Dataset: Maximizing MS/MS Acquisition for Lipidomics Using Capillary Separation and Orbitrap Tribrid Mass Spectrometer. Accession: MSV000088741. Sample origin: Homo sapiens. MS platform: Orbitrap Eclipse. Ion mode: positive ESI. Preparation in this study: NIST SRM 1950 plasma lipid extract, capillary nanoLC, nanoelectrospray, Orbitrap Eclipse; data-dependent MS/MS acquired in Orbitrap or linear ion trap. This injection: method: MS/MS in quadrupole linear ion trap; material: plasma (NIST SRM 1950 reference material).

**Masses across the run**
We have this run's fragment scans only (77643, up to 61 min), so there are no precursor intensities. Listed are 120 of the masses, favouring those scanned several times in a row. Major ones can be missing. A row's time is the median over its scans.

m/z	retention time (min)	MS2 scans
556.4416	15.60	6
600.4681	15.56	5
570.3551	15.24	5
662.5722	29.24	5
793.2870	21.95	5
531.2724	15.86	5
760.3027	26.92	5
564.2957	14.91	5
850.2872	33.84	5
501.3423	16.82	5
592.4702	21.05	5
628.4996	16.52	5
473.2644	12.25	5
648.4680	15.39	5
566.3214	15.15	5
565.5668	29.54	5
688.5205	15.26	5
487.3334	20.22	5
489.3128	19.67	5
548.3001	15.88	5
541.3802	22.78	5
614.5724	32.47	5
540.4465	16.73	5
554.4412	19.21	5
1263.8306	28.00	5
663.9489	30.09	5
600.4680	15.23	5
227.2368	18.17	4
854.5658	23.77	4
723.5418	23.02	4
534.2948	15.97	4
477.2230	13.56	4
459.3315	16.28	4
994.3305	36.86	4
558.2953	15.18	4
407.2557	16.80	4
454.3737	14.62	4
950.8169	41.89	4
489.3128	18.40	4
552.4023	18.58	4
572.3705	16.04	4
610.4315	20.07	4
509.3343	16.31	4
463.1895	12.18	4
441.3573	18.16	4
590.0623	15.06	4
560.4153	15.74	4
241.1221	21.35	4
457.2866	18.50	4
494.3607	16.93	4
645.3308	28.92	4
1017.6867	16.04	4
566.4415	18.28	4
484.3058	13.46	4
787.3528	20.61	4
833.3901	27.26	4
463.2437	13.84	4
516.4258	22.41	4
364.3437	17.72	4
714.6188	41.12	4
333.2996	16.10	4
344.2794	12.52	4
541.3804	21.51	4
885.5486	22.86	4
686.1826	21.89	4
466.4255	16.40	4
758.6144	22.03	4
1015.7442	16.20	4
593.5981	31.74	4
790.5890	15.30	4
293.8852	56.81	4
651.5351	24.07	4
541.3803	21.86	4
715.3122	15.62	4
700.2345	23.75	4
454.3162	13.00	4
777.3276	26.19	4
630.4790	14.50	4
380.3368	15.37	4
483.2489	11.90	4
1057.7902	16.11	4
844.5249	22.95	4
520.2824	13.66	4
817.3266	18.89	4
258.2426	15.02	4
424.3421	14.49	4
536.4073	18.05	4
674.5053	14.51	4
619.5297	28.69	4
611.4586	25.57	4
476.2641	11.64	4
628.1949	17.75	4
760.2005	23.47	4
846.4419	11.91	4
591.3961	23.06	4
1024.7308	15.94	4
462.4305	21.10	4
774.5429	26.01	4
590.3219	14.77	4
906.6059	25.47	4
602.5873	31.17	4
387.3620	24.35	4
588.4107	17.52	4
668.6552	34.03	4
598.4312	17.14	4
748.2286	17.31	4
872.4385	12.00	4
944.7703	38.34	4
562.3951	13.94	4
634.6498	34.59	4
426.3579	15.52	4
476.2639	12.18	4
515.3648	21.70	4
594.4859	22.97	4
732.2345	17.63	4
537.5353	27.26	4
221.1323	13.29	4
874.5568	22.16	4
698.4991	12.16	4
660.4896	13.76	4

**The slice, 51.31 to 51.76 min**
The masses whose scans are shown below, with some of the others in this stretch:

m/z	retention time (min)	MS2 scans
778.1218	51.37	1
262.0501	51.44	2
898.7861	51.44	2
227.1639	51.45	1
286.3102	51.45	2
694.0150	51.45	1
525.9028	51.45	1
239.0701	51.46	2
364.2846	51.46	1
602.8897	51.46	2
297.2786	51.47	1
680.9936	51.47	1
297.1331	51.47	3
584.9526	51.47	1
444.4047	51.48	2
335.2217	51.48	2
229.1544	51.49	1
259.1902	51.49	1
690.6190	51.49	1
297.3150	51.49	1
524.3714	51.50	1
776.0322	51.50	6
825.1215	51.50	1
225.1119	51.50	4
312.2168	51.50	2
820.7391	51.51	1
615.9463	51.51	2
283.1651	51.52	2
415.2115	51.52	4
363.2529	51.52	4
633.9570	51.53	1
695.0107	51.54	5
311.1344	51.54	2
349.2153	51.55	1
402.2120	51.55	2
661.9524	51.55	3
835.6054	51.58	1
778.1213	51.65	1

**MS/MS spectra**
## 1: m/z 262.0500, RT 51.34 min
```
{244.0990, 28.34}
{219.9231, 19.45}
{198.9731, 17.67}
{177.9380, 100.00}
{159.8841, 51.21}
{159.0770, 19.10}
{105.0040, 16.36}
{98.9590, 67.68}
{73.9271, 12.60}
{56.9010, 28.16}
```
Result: Reads as inorganic or metal-containing ion.

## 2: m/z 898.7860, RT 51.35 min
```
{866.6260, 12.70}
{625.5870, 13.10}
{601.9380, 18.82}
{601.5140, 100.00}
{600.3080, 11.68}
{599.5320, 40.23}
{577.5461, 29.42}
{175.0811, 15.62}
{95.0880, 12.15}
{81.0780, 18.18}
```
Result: Composition C57H104NO6+; not identified further.

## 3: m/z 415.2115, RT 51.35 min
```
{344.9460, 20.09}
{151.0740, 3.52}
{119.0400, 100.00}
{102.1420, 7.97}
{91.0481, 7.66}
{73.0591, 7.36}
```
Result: Ion formula probably C24H31O6+. This scan alone may not settle the call. Some main peaks are unassigned, so the spectrum may be mixed.

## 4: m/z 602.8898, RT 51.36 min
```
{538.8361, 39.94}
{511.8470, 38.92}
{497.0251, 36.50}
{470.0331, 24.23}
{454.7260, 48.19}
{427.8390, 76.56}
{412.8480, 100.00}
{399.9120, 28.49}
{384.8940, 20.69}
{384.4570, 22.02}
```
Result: Reads as inorganic or metal-containing ion.

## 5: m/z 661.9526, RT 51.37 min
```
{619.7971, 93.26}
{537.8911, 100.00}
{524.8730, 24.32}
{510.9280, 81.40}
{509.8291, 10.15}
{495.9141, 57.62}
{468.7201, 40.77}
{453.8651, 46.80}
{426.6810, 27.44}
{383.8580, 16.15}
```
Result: Reads as inorganic or metal-containing ion.

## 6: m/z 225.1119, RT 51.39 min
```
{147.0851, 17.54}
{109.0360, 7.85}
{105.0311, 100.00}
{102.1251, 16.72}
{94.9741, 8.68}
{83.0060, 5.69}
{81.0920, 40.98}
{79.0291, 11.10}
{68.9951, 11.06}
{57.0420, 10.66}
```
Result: Composition C12H17O4+; not identified further. This scan alone may not settle the call.

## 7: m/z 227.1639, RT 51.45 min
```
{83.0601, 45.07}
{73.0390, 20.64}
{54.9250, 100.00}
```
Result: Not annotated.

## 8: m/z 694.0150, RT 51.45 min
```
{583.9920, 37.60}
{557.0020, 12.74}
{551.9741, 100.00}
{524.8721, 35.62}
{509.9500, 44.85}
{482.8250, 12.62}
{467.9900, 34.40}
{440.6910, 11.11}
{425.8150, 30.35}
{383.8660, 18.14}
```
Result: Reads as inorganic or metal-containing ion.

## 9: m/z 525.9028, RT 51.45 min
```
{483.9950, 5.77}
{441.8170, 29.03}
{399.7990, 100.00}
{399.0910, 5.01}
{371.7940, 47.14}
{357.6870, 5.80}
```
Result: Reads as inorganic or metal-containing ion.

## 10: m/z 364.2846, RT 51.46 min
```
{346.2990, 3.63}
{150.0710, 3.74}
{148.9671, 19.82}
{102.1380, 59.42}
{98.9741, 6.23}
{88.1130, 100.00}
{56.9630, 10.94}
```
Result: Ion formula probably C22H38NO3+.

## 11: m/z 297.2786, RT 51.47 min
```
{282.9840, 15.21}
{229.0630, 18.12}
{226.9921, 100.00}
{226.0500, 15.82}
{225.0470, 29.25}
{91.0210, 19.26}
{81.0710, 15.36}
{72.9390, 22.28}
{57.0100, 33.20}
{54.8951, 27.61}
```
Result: Ion formula probably C19H37O2+. Some main peaks are unassigned, so the spectrum may be mixed.

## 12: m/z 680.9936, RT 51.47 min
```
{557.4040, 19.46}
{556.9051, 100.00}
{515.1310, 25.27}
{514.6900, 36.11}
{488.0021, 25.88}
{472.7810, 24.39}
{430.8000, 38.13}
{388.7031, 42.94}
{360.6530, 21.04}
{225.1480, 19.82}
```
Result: Reads as inorganic or metal-containing ion.

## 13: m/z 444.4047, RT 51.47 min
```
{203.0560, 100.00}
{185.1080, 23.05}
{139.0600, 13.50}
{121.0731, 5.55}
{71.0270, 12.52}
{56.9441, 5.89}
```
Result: Composition C26H54NO4+; not identified further. This scan alone may not settle the call.

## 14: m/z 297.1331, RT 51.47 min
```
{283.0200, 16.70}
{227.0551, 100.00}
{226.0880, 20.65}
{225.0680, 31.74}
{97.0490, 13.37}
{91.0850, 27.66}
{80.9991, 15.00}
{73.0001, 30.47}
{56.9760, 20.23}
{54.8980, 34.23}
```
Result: Unassigned.

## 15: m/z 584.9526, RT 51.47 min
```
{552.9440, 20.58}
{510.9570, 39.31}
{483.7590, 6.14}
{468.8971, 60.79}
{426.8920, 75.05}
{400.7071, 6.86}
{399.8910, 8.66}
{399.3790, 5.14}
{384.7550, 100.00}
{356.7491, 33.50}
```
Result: Reads as inorganic or metal-containing ion.

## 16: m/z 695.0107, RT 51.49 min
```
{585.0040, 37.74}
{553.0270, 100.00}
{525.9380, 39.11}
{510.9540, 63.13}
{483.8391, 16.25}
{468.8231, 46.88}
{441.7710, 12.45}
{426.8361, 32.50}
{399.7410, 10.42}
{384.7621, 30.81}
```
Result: Reads as inorganic or metal-containing ion.

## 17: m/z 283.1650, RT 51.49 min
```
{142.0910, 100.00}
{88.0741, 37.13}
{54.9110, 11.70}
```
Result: Ion formula probably C14H23N2O4+. This scan alone may not settle the call. Some main peaks are unassigned, so the spectrum may be mixed.

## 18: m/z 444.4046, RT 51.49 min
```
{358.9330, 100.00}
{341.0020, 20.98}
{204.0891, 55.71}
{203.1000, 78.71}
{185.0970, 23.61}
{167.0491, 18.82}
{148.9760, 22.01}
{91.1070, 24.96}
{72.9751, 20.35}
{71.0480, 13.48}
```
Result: Ion formula probably C26H54NO4+. Some main peaks are unassigned, so the spectrum may be mixed.

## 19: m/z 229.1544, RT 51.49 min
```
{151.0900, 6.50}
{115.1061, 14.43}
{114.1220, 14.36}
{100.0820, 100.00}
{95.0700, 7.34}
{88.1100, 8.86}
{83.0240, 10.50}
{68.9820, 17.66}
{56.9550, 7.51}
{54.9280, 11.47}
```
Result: Ion formula probably C11H21N2O3+. This scan alone may not settle the call. Some main peaks are unassigned, so the spectrum may be mixed.

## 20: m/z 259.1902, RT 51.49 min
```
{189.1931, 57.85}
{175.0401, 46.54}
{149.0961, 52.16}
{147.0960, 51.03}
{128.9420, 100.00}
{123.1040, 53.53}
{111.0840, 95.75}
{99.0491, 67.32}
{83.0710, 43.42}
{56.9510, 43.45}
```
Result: No confident match or formula.

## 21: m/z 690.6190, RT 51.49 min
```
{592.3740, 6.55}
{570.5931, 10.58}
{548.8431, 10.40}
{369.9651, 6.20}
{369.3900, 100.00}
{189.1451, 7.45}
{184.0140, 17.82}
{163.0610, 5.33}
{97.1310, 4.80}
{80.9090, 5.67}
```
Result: Ion formula probably C47H80NO2+. This scan alone may not settle the call. Some main peaks are unassigned, so the spectrum may be mixed.

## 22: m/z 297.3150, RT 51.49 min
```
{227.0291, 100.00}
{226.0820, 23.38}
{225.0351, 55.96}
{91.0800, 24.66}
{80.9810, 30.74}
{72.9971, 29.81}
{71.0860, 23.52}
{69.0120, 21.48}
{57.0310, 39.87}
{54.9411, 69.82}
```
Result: No annotation.

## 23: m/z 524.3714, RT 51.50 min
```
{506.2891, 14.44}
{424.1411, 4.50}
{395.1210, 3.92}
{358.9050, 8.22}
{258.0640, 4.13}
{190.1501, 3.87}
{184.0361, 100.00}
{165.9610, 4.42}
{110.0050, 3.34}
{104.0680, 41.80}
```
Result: Ion formula probably C26H55NO7P+.
Peak assignments: 184.0361 = C4H11NO5P+

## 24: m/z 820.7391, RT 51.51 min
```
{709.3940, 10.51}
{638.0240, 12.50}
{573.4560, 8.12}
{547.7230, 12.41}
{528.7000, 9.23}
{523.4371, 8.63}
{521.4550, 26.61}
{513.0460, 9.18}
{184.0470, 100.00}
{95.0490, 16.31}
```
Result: Ion formula probably C51H98NO6+. Some main peaks are unassigned, so the spectrum may be mixed.

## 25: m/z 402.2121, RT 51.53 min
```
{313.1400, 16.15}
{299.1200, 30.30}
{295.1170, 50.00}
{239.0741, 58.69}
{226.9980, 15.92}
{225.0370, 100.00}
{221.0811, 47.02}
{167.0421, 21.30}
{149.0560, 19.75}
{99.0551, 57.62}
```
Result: Reads as siloxane background ion. This scan alone may not settle the call.

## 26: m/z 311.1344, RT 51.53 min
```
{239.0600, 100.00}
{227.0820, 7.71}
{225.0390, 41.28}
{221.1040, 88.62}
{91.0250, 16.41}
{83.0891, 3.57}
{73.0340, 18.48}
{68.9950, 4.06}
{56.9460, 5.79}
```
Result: Reads as siloxane background ion. This scan alone may not settle the call.

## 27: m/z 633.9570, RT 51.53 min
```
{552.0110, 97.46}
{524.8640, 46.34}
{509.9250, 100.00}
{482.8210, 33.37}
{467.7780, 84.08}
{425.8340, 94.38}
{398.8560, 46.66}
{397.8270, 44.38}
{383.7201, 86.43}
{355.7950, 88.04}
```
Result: Reads as inorganic or metal-containing ion.

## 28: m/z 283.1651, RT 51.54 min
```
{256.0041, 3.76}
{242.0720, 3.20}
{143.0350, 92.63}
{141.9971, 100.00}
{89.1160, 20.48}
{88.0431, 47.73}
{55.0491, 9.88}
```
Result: Ion formula probably C14H23N2O4+. This scan alone may not settle the call. Some main peaks are unassigned, so the spectrum may be mixed.

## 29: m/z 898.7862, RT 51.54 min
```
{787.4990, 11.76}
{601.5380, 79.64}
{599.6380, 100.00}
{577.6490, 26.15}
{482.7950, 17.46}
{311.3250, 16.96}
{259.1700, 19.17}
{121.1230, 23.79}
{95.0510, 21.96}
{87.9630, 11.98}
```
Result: Ion formula probably C57H104NO6+.

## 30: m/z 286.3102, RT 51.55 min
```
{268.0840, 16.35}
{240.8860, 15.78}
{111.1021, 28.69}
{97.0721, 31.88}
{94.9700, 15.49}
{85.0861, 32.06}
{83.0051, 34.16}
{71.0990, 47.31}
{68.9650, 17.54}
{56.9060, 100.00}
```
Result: Ion formula probably C18H40NO+. Some main peaks are unassigned, so the spectrum may be mixed.

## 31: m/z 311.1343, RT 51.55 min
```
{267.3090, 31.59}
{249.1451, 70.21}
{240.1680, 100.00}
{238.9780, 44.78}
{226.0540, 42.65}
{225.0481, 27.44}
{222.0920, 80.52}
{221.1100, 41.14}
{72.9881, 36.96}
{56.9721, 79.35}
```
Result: Reads as siloxane background ion. This scan alone may not settle the call.

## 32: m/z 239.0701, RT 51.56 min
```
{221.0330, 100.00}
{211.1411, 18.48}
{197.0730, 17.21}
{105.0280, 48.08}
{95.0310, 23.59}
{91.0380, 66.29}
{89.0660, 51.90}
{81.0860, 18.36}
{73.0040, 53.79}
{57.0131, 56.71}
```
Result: Unknown.

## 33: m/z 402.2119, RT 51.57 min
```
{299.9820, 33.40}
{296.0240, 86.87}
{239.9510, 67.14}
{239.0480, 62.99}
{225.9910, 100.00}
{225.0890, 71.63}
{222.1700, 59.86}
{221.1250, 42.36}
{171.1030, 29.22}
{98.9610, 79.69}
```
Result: Reads as siloxane background ion. This scan alone may not settle the call.

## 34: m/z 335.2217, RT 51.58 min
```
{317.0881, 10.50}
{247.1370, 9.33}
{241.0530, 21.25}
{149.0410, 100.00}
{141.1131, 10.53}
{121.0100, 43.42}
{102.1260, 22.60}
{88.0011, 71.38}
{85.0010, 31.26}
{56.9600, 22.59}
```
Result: No confident match or formula.

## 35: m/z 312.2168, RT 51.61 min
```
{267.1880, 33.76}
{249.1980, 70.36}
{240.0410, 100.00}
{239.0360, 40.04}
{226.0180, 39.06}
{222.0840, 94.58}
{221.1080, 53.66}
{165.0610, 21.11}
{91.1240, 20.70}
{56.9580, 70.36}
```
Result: Ion formula probably C17H30NO4+. Some main peaks are unassigned, so the spectrum may be mixed.

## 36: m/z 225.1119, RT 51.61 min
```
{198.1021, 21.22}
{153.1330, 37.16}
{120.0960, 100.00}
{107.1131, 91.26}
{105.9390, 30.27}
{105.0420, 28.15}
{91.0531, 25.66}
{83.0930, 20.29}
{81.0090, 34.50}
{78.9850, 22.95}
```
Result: Composition C12H17O4+; not identified further. This scan alone may not settle the call. Some main peaks are unassigned, so the spectrum may be mixed.

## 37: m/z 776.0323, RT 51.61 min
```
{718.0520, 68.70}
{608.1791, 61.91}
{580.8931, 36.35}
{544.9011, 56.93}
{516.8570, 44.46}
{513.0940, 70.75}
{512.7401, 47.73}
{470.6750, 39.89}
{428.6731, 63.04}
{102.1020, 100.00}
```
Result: Not annotated.

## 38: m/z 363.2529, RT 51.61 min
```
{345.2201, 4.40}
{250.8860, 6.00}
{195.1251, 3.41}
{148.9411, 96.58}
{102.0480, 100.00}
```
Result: Ion formula probably C22H35O4+. This scan alone may not settle the call. Some main peaks are unassigned, so the spectrum may be mixed.

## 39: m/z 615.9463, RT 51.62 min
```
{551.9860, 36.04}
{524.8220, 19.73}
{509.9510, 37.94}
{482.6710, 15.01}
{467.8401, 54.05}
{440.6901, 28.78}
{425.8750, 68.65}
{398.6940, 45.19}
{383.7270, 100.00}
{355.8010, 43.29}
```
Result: Reads as inorganic or metal-containing ion.

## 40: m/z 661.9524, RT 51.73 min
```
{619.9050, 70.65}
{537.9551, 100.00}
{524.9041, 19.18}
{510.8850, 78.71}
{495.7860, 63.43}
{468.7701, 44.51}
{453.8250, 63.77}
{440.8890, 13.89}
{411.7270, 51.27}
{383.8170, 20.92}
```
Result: Reads as inorganic or metal-containing ion.

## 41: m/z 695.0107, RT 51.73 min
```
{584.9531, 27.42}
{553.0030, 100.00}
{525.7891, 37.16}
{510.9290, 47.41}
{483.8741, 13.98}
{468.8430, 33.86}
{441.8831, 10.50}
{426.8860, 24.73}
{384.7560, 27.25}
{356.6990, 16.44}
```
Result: Reads as inorganic or metal-containing ion.

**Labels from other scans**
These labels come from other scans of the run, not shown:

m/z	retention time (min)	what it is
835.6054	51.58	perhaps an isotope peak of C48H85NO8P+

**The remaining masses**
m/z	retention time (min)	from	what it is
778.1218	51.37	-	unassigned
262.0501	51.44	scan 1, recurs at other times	probably an inorganic or metal-containing ion (perhaps background, or a peak's tail)
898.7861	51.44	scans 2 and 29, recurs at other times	probably C57H104NO6+ (perhaps background, or a peak's tail)
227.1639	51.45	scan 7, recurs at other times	unassigned (perhaps background, or a peak's tail)
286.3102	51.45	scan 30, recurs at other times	tentatively C18H40NO+ (the spectrum may be mixed) (perhaps background, or a peak's tail)
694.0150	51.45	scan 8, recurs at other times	probably an inorganic or metal-containing ion (perhaps background, or a peak's tail)
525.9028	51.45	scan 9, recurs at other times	probably an inorganic or metal-containing ion (perhaps background, or a peak's tail)
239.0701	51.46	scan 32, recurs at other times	unassigned (perhaps background, or a peak's tail)
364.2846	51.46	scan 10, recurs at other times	tentatively C22H38NO3+ (perhaps background, or a peak's tail)
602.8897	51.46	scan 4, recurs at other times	probably an inorganic or metal-containing ion (perhaps background, or a peak's tail)
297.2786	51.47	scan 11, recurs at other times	tentatively C19H37O2+ (the spectrum may be mixed) (perhaps background, or a peak's tail)
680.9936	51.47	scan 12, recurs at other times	probably an inorganic or metal-containing ion (perhaps background, or a peak's tail)
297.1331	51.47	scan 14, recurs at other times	unassigned (perhaps background, or a peak's tail)
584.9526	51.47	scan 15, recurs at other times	probably an inorganic or metal-containing ion (perhaps background, or a peak's tail)
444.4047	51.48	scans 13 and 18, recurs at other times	probably C26H54NO4+ (perhaps background, or a peak's tail)
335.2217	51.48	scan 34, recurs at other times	unassigned (perhaps background, or a peak's tail)
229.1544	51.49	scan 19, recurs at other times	tentatively C11H21N2O3+ (the spectrum may be mixed) (perhaps background, or a peak's tail)
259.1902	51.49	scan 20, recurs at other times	unassigned (perhaps background, or a peak's tail)
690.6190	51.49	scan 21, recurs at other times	tentatively C47H80NO2+ (the spectrum may be mixed) (perhaps background, or a peak's tail)
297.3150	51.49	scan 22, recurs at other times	unassigned (perhaps background, or a peak's tail)
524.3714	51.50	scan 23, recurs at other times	tentatively C26H55NO7P+ (perhaps background, or a peak's tail)
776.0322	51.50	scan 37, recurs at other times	unassigned (perhaps background, or a peak's tail)
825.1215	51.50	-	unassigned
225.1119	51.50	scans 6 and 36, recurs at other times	probably C12H17O4+ (perhaps background, or a peak's tail)
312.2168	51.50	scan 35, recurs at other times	tentatively C17H30NO4+ (the spectrum may be mixed) (perhaps background, or a peak's tail)
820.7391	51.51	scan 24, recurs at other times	tentatively C51H98NO6+ (the spectrum may be mixed) (perhaps background, or a peak's tail)
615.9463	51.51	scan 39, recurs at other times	probably an inorganic or metal-containing ion (perhaps background, or a peak's tail)
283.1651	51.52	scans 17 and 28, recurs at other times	tentatively C14H23N2O4+ (the spectrum may be mixed) (perhaps background, or a peak's tail)
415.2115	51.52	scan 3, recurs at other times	tentatively C24H31O6+ (the spectrum may be mixed) (perhaps background, or a peak's tail)
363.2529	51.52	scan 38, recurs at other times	tentatively C22H35O4+ (the spectrum may be mixed) (perhaps background, or a peak's tail)
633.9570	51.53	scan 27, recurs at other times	probably an inorganic or metal-containing ion (perhaps background, or a peak's tail)
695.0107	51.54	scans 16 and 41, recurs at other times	probably an inorganic or metal-containing ion (perhaps background, or a peak's tail)
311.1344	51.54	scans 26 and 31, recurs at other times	probably a siloxane background ion (perhaps background, or a peak's tail)
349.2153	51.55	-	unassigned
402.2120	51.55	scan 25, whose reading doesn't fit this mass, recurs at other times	unassigned (perhaps background, or a peak's tail)
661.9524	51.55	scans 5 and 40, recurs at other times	probably an inorganic or metal-containing ion (perhaps background, or a peak's tail)
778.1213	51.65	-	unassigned